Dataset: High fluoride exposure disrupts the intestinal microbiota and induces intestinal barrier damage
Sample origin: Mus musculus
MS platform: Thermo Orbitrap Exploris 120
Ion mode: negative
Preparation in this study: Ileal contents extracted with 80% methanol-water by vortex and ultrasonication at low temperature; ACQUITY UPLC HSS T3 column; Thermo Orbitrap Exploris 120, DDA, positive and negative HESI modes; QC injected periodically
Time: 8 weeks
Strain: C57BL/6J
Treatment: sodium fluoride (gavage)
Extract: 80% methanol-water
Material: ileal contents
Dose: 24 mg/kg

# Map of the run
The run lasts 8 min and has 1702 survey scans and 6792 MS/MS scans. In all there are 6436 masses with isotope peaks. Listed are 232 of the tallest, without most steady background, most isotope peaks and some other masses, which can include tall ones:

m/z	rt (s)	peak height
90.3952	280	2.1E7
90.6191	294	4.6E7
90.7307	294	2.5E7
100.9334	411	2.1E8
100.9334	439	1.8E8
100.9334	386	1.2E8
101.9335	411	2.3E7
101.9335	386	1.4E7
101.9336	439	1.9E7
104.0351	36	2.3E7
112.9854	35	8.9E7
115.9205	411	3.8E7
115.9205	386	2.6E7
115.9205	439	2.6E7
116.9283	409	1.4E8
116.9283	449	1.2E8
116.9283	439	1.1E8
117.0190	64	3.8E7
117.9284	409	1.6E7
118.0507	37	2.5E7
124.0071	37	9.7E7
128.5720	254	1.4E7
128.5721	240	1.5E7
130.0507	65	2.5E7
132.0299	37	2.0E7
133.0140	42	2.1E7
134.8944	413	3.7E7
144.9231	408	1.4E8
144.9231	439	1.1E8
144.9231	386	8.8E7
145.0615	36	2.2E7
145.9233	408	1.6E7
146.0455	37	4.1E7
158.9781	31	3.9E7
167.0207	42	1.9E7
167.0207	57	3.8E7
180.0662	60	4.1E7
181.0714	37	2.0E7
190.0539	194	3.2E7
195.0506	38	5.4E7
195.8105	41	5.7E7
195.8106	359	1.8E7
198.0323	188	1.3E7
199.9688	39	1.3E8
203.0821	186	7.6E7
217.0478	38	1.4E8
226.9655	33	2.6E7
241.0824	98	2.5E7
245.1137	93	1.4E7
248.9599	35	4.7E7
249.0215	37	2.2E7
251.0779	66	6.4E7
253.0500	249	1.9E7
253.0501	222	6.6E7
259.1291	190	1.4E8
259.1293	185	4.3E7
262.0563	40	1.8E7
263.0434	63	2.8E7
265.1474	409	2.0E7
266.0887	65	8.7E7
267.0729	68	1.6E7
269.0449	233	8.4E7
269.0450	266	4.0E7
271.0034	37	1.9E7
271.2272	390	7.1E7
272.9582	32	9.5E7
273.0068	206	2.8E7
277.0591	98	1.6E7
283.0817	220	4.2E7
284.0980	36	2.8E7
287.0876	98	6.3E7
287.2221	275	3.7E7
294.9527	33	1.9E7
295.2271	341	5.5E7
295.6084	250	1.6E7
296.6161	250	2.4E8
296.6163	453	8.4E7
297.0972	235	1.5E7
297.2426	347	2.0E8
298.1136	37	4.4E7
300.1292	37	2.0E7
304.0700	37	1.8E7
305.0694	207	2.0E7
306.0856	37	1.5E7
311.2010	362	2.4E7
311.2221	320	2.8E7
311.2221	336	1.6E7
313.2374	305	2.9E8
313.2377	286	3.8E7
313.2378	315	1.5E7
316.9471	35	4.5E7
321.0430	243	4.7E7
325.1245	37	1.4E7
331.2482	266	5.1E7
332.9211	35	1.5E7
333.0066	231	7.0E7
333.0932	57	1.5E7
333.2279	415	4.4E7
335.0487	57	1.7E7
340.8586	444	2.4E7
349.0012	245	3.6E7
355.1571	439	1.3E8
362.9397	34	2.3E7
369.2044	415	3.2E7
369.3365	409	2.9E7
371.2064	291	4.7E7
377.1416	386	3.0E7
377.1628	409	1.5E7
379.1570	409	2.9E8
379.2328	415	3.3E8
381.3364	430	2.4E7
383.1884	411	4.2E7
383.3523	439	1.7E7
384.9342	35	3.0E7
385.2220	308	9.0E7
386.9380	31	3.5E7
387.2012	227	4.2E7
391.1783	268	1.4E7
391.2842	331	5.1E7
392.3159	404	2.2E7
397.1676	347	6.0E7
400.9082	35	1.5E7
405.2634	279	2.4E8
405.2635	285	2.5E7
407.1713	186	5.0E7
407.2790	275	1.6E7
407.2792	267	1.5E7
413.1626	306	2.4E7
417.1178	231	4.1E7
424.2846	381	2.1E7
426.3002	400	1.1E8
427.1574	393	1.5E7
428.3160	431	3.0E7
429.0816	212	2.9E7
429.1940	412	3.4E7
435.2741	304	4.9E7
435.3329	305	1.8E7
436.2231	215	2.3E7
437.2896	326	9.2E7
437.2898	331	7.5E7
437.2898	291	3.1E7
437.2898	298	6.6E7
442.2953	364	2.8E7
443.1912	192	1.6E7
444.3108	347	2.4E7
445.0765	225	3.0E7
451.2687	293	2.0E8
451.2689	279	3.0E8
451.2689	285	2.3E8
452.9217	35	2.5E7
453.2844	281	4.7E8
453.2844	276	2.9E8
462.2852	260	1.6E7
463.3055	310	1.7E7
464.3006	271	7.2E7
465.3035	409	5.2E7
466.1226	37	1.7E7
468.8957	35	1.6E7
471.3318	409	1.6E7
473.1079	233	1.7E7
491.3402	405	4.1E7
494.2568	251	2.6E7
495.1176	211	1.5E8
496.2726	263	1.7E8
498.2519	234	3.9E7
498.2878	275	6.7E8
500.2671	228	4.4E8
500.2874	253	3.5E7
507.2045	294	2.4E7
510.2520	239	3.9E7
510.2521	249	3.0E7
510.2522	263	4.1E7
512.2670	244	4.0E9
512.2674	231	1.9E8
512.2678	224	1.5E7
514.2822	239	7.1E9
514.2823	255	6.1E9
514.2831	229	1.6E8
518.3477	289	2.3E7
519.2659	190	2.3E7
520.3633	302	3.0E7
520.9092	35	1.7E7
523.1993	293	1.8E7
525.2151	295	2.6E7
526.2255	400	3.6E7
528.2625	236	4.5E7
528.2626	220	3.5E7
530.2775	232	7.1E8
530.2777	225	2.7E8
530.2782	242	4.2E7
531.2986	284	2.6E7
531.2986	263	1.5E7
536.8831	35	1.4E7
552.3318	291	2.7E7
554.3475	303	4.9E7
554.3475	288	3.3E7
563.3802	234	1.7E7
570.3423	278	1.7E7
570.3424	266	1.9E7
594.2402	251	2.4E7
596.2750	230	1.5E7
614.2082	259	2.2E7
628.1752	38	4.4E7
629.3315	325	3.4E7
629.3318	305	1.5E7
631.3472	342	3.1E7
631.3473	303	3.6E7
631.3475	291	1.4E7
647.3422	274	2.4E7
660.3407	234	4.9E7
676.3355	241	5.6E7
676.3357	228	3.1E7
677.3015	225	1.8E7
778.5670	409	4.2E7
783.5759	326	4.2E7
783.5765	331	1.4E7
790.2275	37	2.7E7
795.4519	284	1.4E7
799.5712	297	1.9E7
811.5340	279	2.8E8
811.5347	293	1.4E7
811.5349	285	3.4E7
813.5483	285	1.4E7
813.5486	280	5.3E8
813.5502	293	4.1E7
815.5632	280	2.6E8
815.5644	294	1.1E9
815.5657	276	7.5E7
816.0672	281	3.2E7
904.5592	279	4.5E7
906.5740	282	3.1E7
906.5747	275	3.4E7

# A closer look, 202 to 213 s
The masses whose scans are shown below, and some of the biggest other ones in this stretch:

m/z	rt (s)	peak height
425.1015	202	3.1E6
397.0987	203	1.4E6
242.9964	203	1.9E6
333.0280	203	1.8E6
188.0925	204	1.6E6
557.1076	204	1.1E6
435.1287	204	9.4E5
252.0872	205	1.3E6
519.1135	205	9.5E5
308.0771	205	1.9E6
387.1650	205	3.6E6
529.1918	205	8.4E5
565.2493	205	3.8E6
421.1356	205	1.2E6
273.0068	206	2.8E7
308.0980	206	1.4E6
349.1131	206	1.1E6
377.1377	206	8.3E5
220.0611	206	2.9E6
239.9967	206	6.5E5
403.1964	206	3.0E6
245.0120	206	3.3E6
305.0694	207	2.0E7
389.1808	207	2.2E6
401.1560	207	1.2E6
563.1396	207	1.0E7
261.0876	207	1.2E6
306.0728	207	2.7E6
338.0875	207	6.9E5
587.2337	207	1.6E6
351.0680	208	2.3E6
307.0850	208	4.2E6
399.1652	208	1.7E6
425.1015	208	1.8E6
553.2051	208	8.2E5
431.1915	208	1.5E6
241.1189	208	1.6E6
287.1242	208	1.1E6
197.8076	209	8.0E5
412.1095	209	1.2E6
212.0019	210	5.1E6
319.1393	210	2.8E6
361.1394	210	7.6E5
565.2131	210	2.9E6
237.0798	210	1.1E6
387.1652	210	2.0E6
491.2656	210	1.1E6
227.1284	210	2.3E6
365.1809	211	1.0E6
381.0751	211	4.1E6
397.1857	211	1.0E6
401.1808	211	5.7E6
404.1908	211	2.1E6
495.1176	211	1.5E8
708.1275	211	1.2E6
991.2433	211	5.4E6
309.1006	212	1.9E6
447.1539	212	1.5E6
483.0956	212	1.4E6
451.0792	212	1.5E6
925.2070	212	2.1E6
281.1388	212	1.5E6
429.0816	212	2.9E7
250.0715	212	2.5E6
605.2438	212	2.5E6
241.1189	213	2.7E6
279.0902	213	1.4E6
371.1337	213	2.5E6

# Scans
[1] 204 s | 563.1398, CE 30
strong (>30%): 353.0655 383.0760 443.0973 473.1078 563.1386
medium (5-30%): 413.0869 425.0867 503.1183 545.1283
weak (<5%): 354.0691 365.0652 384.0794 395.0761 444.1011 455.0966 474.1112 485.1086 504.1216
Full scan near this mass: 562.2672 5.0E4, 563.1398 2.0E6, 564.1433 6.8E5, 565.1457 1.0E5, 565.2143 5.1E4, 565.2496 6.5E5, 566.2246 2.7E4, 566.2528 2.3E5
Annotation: [M-H]-, C26H28O14, O=c1cc(-c2ccc(O)cc2)oc2c(C3OC(CO)C(O)C(O)C3O)c(O)c(C3OCC(O)C(O)C3O)c(O)c12, Isoschaftoside [level 2]. (Phenylpropanoids and polyketides / Flavonoids).
Peak assignments:
353.0655: C19H13O7-
365.0652: C20H13O7-
383.0760: C20H15O8-
395.0761: C21H15O8-
413.0869: C21H17O9-
425.0867: C22H17O9-
443.0973: C22H19O10-
455.0966: C23H19O10-
473.1078: C23H21O11-
485.1086: C24H21O11-
503.1183: C24H23O12-
545.1283: C26H25O13-
563.1386: C26H27O14- (precursor)

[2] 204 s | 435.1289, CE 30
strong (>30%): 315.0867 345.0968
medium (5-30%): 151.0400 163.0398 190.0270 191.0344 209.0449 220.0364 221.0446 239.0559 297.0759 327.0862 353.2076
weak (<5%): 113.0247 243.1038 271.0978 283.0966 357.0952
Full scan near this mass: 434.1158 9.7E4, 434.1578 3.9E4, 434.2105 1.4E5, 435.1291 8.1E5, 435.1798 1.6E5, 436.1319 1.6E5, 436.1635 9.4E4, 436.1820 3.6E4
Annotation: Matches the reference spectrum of Coatlin A. Formula C21H24O10, ion [M-H]-, structure O=C(c1ccc(O)c(C2OC(CO)C(O)C(O)C2O)c1O)C(O)Cc1ccc(O)cc1. Class: Phenylpropanoids and polyketides / Linear 1,3-diarylpropanoids.
Peak assignments:
151.0400: C8H7O3-
163.0398: C9H7O3-
191.0344: C10H7O4-
209.0449: C10H9O5-
221.0446: C11H9O5-
239.0559: C11H11O6-
271.0978: C16H15O4-
283.0966: C17H15O4-
297.0759: C17H13O5-
315.0867: C17H15O6-
327.0862: C18H15O6-
345.0968: C18H17O7-

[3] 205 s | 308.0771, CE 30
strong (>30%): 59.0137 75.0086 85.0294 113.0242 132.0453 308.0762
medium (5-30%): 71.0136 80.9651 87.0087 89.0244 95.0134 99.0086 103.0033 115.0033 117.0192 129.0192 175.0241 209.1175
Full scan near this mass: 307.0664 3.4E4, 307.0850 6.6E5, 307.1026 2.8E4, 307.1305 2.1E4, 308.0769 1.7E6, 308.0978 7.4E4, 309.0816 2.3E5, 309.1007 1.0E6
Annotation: Ion C14H14NO7-, likely [M-H]- of C14H15NO7; structure open. Confidence 0.98. Class: Organooxygen compounds.
Chance of each structure for C14H15NO7 [M-H]-:
Indoxyl-beta-glucuronide, O=C(O)C1OC(Oc2c[nH]c3ccccc23)C(O)C(O)C1O, p=15%
none of these, p=85%
Peak assignments:
59.0137: C2H3O2-
71.0136: C3H3O2-
75.0086: C2H3O3-
85.0294: C4H5O2-
87.0087: C3H3O3-
89.0244: C3H5O3-
95.0134: C5H3O2-
99.0086: C4H3O3-
103.0033: C3H3O4-
113.0242: C5H5O3-
115.0033: C4H3O4-
117.0192: C4H5O4-
129.0192: C5H5O4-
132.0453: C8H6NO-
175.0241: C6H7O6-
308.0762: C14H14NO7- (precursor)

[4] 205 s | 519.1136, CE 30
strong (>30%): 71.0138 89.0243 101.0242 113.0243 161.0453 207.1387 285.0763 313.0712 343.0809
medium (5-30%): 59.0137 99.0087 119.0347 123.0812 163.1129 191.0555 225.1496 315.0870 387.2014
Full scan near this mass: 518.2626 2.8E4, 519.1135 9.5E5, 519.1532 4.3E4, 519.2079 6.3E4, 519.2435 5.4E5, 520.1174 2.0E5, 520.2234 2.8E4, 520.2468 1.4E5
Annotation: Best ion formula, uncertain: C24H23O13-. Confidence 0.63.
Peak assignments:
59.0137: C2H3O2-
71.0138: C3H3O2-
89.0243: C3H5O3-
99.0087: C4H3O3-
101.0242: C4H5O3-
113.0243: C5H5O3-
119.0347: C4H7O4-
123.0812: C8H11O-
161.0453: C6H9O5-
163.1129: C11H15O-
191.0555: C7H11O6-
285.0763: C16H13O5-
313.0712: C17H13O6-
315.0870: C17H15O6-
343.0809: C18H15O7-

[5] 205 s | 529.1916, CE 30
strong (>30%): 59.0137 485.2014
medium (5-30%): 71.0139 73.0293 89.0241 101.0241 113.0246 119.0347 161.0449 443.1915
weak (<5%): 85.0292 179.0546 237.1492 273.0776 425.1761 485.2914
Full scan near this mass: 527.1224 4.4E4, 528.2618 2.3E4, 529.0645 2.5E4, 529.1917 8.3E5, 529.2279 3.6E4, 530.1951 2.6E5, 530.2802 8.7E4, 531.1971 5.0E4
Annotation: Ion formula C24H33O13-; adduct and structure open. Confidence 0.98.
Peak assignments:
59.0137: C2H3O2-
71.0139: C3H3O2-
73.0293: C3H5O2-
89.0241: C3H5O3-
101.0241: C4H5O3-
113.0246: C5H5O3-
119.0347: C4H7O4-
161.0449: C6H9O5-
443.1915: C21H31O10-
485.2014: C23H33O11-

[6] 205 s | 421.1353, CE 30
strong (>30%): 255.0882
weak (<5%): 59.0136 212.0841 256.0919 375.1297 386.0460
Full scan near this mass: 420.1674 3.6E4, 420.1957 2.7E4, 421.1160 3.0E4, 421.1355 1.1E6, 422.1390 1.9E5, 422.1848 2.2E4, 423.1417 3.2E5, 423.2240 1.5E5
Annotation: Ion formula C18H21N4O8-; adduct and structure open. Confidence 1.00. Class: Pteridines and derivatives.
Peak assignments:
255.0882: C13H11N4O2-

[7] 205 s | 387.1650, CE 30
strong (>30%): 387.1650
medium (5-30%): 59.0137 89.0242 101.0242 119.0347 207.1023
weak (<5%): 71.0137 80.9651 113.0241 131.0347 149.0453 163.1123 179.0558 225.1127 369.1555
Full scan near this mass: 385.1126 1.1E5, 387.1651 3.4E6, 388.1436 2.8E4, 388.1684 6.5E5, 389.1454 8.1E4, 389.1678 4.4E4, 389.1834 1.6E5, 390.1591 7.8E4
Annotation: Ion C18H27O9-, likely [M-H]- of C18H28O9; structure open. Confidence 0.98. Class: Fatty Acyls.
Peak assignments:
59.0137: C2H3O2-
71.0137: C3H3O2-
89.0242: C3H5O3-
101.0242: C4H5O3-
113.0241: C5H5O3-
119.0347: C4H7O4-
163.1123: C11H15O-
207.1023: C12H15O3-
387.1650: C18H27O9- (precursor)

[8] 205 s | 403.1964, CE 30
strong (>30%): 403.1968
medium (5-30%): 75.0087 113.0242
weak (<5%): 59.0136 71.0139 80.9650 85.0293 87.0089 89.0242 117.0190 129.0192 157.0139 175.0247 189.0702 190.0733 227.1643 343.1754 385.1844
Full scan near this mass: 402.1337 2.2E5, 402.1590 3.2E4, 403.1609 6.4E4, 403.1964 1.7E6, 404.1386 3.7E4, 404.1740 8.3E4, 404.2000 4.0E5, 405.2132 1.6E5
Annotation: Ion formula C19H31O9-; adduct and structure open. Confidence 1.00.
Peak assignments:
59.0136: C2H3O2-
71.0139: C3H3O2-
75.0087: C2H3O3-
85.0293: C4H5O2-
87.0089: C3H3O3-
89.0242: C3H5O3-
113.0242: C5H5O3-
117.0190: C4H5O4-
129.0192: C5H5O4-
157.0139: C6H5O5-
175.0247: C6H7O6-
189.0702: C15H9-
227.1643: C13H23O3-
343.1754: C17H27O7-
403.1968: C19H31O9- (precursor)

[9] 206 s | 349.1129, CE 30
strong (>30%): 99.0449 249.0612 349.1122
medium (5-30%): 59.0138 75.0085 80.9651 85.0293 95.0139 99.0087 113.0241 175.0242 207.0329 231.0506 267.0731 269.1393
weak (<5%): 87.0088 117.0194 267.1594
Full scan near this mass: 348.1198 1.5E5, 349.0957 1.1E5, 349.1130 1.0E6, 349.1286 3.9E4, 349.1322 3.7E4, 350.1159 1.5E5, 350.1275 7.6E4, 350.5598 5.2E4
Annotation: Ion formula C14H21O10-; adduct and structure open. Confidence 1.00.
Peak assignments:
59.0138: C2H3O2-
75.0085: C2H3O3-
85.0293: C4H5O2-
87.0088: C3H3O3-
95.0139: C5H3O2-
99.0087: C4H3O3-
99.0449: C5H7O2-
113.0241: C5H5O3-
117.0194: C4H5O4-
175.0242: C6H7O6-
231.0506: C9H11O7-
249.0612: C9H13O8-
349.1122: C14H21O10- (precursor)

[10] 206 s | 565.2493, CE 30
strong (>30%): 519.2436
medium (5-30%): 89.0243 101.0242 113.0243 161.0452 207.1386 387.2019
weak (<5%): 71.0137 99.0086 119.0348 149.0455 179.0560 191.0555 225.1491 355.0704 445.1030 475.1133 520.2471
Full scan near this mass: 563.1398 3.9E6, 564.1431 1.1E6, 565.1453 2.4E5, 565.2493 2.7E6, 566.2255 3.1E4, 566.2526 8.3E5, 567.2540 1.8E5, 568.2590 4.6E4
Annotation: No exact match. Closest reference: icariside B5, CC1=CC(=O)CC(C)(C)C1(O)CCC(C)OC1OC(CO)C(O)C(O)C1O ([M+HCOO]- 433.2079), shifted by +132.0423 (+C5H8O4). (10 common, 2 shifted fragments) Likely C24H40O12, observed as [M+HCOO]-. The link is tentative.
Peak assignments:
71.0137: C3H3O2-
89.0243: C3H5O3-
101.0242: C4H5O3-
113.0243: C5H5O3-
119.0348: C4H7O4-
149.0455: C5H9O5-
161.0452: C6H9O5-
179.0560: C6H11O6-
191.0555: C7H11O6-
225.1491: C13H21O3-
387.2019: C19H31O8-
519.2436: C24H39O12-

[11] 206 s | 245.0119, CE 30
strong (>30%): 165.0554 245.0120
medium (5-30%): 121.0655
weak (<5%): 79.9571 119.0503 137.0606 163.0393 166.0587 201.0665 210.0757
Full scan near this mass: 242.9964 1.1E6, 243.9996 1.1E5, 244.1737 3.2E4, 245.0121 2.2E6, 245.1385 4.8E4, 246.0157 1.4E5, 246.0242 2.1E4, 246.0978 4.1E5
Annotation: Ion C9H9O6S-, likely [M-H]- of C9H10O6S; structure open. Confidence 0.99.
Chance of each structure for C9H10O6S [M-H]-:
2-[4-(sulfooxy)phenyl]propanoic acid, CC(C(=O)O)c1ccc(OS(=O)(=O)O)cc1, p=13%
3-[4-(sulfooxy)phenyl]propanoic acid, O=C(O)CCc1ccc(OS(=O)(=O)O)cc1, p=12%
3-(3-Hydroxyphenyl)propionic acid sulfate, O=C(O)CCc1cccc(OS(=O)(=O)O)c1, p=11%
none of these, p=64%
Peak assignments:
121.0655: C8H9O-
163.0393: C9H7O3-
165.0554: C9H9O3-
245.0120: C9H9O6S- (precursor)

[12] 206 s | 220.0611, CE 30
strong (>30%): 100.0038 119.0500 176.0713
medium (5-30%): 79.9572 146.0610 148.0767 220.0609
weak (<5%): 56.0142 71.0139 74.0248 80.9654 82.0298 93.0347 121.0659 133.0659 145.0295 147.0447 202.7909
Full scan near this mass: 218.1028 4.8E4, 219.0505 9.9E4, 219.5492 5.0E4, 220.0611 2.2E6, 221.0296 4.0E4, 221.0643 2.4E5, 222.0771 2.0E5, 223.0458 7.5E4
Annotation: Ion formula C11H10NO4-; adduct and structure open. Confidence 1.00. Class: Carboxylic acids and derivatives.
Peak assignments:
82.0298: C4H4NO-
100.0038: C3H2NO3-
119.0500: C8H7O-
145.0295: C9H5O2-
146.0610: C9H8NO-
148.0767: C9H10NO-
176.0713: C10H10NO2-
220.0609: C11H10NO4- (precursor)

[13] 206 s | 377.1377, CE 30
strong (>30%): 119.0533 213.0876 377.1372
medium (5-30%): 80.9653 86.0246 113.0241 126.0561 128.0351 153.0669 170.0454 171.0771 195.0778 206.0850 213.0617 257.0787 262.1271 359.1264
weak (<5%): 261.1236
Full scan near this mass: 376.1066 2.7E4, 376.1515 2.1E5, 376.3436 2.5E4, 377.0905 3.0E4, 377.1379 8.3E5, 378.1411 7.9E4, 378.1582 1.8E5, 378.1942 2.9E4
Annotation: Best ion formula, uncertain: C15H25N2O7S-. Confidence 0.51.
Peak assignments:
80.9653: HO3S-
86.0246: C3H4NO2-
113.0241: C5H5O3-
119.0533: C5H11OS-
126.0561: C6H8NO2-
128.0351: C5H6NO3-
153.0669: C7H9N2O2-
170.0454: C7H8NO4-
171.0771: C7H11N2O3-
195.0778: C9H11N2O3-
206.0850: C8H16NO3S-
213.0876: C9H13N2O4-
261.1236: C14H17N2O3-
359.1264: C15H23N2O6S-
377.1372: C15H25N2O7S- (precursor)

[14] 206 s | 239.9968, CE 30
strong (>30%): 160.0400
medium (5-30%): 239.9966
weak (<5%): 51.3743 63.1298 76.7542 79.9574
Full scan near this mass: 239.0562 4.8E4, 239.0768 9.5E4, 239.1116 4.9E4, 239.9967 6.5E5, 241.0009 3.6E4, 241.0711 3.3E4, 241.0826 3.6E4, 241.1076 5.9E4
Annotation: Ion C9H6NO5S-, likely [M-H]- of C9H7NO5S; structure open. Confidence 1.00.
Chance of each structure for C9H7NO5S [M-H]-:
(8-hydroxyquinolin-5-yl) hydrogen sulfate, O=S(=O)(O)Oc1ccc(O)c2ncccc12, p=15%
2,8-Quinolinediol 2-sulfate, O=S(=O)(O)Oc1ccc2cccc(O)c2n1, p=5%
none of these, p=80%
Peak assignments:
160.0400: C9H6NO2-
239.9966: C9H6NO5S- (precursor)

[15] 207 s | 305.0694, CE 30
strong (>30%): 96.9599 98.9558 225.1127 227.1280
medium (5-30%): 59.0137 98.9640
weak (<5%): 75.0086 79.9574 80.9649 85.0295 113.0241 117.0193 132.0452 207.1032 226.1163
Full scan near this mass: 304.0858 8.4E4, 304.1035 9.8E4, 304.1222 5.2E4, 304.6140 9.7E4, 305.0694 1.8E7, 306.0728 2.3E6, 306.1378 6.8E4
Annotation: Ion C12H17O7S-, likely [M-H]- of C12H18O7S; structure open. Confidence 0.98.
Chance of each structure for C12H18O7S [M-H]-:
Sulfo jasmonate, O=C(O)CC1CCC(=O)C1CC=CCCOS(=O)(=O)O, p=18%
none of these, p=82%
Peak assignments:
59.0137: C2H3O2-
80.9649: HO3S-
96.9599: HO4S-
113.0241: C5H5O3-
225.1127: C12H17O4-

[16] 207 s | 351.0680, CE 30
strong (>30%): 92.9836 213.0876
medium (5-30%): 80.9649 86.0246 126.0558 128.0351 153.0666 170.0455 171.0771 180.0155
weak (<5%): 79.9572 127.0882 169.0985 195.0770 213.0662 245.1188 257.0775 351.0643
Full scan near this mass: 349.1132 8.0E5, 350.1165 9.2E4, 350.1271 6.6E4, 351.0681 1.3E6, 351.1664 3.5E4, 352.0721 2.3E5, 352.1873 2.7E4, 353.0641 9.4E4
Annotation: Ion C12H19N2O6S2-, likely [M-H]- of C12H20N2O6S2; structure open. Confidence 0.99. Class: Carboxylic acids and derivatives.
Peak assignments:
80.9649: HO3S-
86.0246: C3H4NO2-
126.0558: C6H8NO2-
128.0351: C5H6NO3-
153.0666: C7H9N2O2-
170.0455: C7H8NO4-
171.0771: C7H11N2O3-
180.0155: C5H10NO2S2-
213.0876: C9H13N2O4-
351.0643: C12H19N2O6S2- (precursor)

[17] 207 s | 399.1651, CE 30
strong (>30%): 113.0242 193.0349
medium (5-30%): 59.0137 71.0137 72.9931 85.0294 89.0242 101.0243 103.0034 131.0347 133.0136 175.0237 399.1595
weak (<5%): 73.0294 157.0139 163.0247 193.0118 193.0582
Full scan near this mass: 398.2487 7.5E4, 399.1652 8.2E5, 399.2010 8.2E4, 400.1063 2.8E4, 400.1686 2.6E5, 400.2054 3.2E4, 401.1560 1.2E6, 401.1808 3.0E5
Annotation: Ion C19H27O9-, likely [M-H]- of C19H28O9; structure open. Confidence 0.96.
Peak assignments:
59.0137: C2H3O2-
71.0137: C3H3O2-
72.9931: C2HO3-
85.0294: C4H5O2-
89.0242: C3H5O3-
101.0243: C4H5O3-
103.0034: C3H3O4-
113.0242: C5H5O3-
131.0347: C5H7O4-
133.0136: C4H5O5-
157.0139: C6H5O5-
163.0247: C5H7O6-
175.0237: C6H7O6-
193.0349: C6H9O7-

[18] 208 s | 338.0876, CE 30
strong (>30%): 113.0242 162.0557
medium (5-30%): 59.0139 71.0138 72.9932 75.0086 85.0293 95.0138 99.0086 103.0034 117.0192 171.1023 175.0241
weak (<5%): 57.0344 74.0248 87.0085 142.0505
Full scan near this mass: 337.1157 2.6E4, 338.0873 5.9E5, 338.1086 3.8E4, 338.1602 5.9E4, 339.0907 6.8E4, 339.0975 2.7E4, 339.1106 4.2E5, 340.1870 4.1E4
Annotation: Ion C15H16NO8-, likely [M-H]- of C15H17NO8; structure open. Confidence 0.96. Class: Organooxygen compounds.
Peak assignments:
57.0344: C3H5O-
59.0139: C2H3O2-
71.0138: C3H3O2-
72.9932: C2HO3-
74.0248: C2H4NO2-
75.0086: C2H3O3-
85.0293: C4H5O2-
87.0085: C3H3O3-
95.0138: C5H3O2-
99.0086: C4H3O3-
103.0034: C3H3O4-
113.0242: C5H5O3-
117.0192: C4H5O4-
142.0505: C6H8NO3-
162.0557: C9H8NO2-
175.0241: C6H7O6-

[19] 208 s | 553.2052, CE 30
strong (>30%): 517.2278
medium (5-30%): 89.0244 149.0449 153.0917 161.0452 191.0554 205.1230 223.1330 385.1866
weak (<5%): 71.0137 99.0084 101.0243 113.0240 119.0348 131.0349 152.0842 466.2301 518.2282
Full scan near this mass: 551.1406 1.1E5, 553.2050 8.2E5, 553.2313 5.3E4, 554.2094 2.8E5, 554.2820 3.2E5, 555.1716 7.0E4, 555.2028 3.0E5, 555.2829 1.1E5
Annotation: Neutral losses: HCl to 517.2278.

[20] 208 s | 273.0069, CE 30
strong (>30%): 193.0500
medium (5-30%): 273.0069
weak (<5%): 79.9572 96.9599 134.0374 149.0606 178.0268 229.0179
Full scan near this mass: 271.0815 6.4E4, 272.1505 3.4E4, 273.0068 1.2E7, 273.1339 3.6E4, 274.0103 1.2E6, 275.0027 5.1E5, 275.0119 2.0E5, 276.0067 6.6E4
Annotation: Ion C10H9O7S-, likely [M-H]- of C10H10O7S; structure open. Confidence 1.00. Class: Cinnamic acids and derivatives.
Chance of each structure for C10H10O7S [M-H]-:
ferulic acid 4-sulfate, COc1cc(C=CC(=O)O)ccc1OS(=O)(=O)O, p=48%
Isoferulic acid 3-sulfate, COc1ccc(C=CC(=O)O)cc1OS(=O)(=O)O, p=9%
none of these, p=43%
Peak assignments:
96.9599: HO4S-
149.0606: C9H9O2-
193.0500: C10H9O4-
273.0069: C10H9O7S- (precursor)

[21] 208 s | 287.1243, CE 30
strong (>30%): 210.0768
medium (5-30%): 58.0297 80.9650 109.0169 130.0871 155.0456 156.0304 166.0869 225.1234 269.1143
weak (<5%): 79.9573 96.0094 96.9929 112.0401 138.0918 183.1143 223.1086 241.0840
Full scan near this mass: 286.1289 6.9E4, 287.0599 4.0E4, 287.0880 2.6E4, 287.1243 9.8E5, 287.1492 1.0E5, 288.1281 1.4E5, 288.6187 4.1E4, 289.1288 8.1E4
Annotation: Ion formula C12H19N2O6-; adduct and structure open. Confidence 1.00. Class: Carboxylic acids and derivatives.
Peak assignments:
58.0297: C2H4NO-
109.0169: C5H3NO2-•
130.0871: C6H12NO2-
155.0456: C6H7N2O3-
156.0304: C6H6NO4-
166.0869: C9H12NO2-
210.0768: C10H12NO4-
225.1234: C11H17N2O3-
269.1143: C12H17N2O5-

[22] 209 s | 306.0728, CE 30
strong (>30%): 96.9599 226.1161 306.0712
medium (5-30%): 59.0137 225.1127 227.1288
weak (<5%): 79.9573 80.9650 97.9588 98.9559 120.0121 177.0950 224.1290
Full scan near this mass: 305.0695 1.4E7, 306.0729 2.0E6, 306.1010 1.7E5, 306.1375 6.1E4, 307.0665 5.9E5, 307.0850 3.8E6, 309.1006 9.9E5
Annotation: Ion C12H17O7S-, likely [M-H]- of C12H18O7S; structure open. The selected precursor is its M+1 isotope peak. Confidence 0.92.

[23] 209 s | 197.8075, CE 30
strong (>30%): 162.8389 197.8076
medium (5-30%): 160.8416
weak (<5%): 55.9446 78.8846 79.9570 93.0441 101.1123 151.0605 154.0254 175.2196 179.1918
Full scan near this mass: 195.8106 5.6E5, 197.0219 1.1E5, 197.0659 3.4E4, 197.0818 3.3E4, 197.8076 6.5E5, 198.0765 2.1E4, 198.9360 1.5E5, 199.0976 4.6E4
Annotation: Likely inorganic or metal-containing ion. Confidence 0.80.

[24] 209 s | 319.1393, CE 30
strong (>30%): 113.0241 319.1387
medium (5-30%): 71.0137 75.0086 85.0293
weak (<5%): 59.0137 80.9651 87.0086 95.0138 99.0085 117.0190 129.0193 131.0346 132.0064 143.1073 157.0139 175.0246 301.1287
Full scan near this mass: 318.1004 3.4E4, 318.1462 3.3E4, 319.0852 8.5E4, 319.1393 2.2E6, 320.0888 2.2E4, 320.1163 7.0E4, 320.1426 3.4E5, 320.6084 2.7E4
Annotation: Ion C14H23O8-, likely [M-H]- of C14H24O8; structure open. Confidence 0.97.
Peak assignments:
59.0137: C2H3O2-
71.0137: C3H3O2-
75.0086: C2H3O3-
85.0293: C4H5O2-
87.0086: C3H3O3-
95.0138: C5H3O2-
99.0085: C4H3O3-
113.0241: C5H5O3-
117.0190: C4H5O4-
129.0193: C5H5O4-
131.0346: C5H7O4-
143.1073: C8H15O2-
157.0139: C6H5O5-
175.0246: C6H7O6-
301.1287: C14H21O7-
319.1387: C14H23O8- (precursor)

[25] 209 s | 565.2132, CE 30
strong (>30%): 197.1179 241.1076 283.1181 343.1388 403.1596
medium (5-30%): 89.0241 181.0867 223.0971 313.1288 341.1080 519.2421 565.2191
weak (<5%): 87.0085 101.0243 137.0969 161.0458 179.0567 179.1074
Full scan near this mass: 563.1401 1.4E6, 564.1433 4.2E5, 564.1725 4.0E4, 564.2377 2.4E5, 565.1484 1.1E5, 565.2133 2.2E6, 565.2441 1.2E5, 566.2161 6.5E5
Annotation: Ion C24H37O15-, likely [M-H]- of C24H38O15; structure open. Confidence 0.98.
Chance of each structure for C24H38O15 [M-H]-:
CC(=CC=CCC(C)C(O)CC(=O)O)C(=O)OCC1OC(OC2(CO)OC(CO)C(O)C2O)C(O)C(O)C1O, p=22%
none of these, p=78%
Peak assignments:
89.0241: C3H5O3-
101.0243: C4H5O3-
137.0969: C9H13O-
181.0867: C10H13O3-
197.1179: C11H17O3-
223.0971: C12H15O4-
241.1076: C12H17O5-
283.1181: C14H19O6-
313.1288: C15H21O7-
341.1080: C12H21O11-
343.1388: C16H23O8-
403.1596: C18H27O10-
565.2191: C24H37O15- (precursor)

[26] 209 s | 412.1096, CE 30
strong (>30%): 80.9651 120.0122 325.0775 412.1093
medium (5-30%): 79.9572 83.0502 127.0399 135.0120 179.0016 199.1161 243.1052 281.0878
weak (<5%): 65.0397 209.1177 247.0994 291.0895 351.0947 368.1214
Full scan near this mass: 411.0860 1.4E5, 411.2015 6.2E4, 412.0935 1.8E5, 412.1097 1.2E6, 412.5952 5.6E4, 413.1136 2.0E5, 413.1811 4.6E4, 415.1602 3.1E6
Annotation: Ion formula C17H20ClN4O6-; adduct and structure open. The selected precursor is its M+1 isotope peak.

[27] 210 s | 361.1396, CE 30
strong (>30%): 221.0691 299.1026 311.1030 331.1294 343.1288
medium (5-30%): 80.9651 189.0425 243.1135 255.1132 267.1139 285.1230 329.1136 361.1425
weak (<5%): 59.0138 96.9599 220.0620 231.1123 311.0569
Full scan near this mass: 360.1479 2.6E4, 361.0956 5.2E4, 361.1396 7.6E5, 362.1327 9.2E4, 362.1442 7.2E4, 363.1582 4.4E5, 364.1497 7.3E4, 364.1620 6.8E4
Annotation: Best ion formula, uncertain: C18H21N2O6-. Confidence 0.51.
Peak assignments:
59.0138: C2H3O2-
189.0425: C10H7NO3-•
221.0691: C11H11NO4-•
243.1135: C14H15N2O2-
255.1132: C15H15N2O2-
267.1139: C16H15N2O2-
285.1230: C16H17N2O3-
299.1026: C16H15N2O4-
311.1030: C17H15N2O4-
329.1136: C17H17N2O5-
331.1294: C17H19N2O5-
343.1288: C18H19N2O5-
361.1425: C18H21N2O6- (precursor)

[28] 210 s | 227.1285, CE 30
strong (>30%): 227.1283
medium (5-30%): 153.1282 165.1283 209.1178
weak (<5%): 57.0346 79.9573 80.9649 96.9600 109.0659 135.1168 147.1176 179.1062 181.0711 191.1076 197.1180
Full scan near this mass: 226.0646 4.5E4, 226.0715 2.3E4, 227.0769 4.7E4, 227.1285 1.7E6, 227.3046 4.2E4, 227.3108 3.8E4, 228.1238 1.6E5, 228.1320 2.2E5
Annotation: Ion formula C12H19O4-; adduct and structure open. Confidence 1.00.
Peak assignments:
57.0346: C3H5O-
109.0659: C7H9O-
135.1168: C10H15-
147.1176: C11H15-
153.1282: C10H17O-
165.1283: C11H17O-
191.1076: C12H15O2-
197.1180: C11H17O3-
209.1178: C12H17O3-
227.1283: C12H19O4- (precursor)

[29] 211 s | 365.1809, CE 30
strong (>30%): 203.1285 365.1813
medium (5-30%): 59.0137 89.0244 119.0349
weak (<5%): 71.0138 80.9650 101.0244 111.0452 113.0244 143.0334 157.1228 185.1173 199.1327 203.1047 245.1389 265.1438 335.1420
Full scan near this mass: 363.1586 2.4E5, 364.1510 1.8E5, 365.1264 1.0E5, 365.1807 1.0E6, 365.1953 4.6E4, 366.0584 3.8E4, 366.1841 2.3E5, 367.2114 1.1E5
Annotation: Ion formula C16H29O9-; adduct and structure open. Confidence 1.00.
Peak assignments:
59.0137: C2H3O2-
71.0138: C3H3O2-
89.0244: C3H5O3-
101.0244: C4H5O3-
111.0452: C6H7O2-
113.0244: C5H5O3-
119.0349: C4H7O4-
185.1173: C10H17O3-
199.1327: C11H19O3-
203.1285: C10H19O4-
245.1389: C12H21O5-
265.1438: C15H21O4-
365.1813: C16H29O9- (precursor)

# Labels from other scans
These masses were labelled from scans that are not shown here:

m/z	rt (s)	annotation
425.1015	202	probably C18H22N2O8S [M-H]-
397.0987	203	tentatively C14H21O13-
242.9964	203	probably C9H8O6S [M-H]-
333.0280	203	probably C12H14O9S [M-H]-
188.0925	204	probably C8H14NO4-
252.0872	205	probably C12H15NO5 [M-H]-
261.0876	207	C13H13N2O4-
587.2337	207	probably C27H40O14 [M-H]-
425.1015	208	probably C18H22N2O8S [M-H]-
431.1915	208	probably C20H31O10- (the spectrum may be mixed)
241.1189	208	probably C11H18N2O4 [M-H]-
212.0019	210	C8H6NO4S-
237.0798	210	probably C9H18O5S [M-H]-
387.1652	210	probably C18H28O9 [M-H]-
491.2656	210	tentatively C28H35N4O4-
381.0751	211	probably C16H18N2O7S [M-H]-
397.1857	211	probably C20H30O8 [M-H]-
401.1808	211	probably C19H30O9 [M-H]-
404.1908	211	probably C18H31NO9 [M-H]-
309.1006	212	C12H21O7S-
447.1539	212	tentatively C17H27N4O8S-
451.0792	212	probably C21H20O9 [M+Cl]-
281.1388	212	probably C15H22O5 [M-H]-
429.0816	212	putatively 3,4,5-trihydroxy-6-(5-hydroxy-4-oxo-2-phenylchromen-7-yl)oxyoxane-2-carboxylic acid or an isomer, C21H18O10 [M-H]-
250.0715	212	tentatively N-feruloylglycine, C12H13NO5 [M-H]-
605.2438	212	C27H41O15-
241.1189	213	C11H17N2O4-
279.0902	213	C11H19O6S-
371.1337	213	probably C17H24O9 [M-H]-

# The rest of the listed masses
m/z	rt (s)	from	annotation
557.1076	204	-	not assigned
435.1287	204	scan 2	putatively Coatlin A, C21H24O10 [M-H]-
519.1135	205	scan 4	tentatively C24H23O13-
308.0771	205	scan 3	probably C14H15NO7 [M-H]-
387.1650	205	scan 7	probably C18H28O9 [M-H]-
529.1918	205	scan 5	C24H33O13-
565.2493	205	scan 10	probably C24H40O12 [M+HCOO]-
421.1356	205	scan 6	C18H21N4O8-
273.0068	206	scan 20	probably C10H10O7S [M-H]-
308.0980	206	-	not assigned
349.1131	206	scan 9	C14H21O10-
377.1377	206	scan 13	tentatively C15H25N2O7S-
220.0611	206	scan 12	C11H10NO4-
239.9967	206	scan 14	probably C9H7NO5S [M-H]-
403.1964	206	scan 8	C19H31O9-
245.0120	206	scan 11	probably C9H10O6S [M-H]-
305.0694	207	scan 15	probably C12H18O7S [M-H]-
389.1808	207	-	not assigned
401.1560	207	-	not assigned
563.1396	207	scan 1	putatively Isoschaftoside, C26H28O14 [M-H]-
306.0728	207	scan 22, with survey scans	probably an isotope peak of 305.0694
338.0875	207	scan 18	probably C15H17NO8 [M-H]-
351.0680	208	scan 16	probably C12H20N2O6S2 [M-H]-
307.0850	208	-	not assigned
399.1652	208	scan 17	probably C19H28O9 [M-H]-
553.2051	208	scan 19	not assigned
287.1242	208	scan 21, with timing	probably [M+HCOO]- of the molecule that gives 241.1189 (C11H18N2O4)
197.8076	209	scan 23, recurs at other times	probably an inorganic or metal-containing ion (perhaps background, or a peak's tail)
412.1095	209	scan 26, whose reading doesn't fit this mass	not assigned
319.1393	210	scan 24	probably C14H24O8 [M-H]-
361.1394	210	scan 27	tentatively C18H21N2O6-
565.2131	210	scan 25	probably C24H38O15 [M-H]-
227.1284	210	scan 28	C12H19O4-
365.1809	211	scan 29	C16H29O9-
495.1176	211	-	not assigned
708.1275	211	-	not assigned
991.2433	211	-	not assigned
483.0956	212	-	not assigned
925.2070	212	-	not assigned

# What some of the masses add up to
- At 208 s, 2 masses probably come from one molecule, C11H18N2O4: 241.1189 [M-H]- and 287.1242 [M+HCOO]-.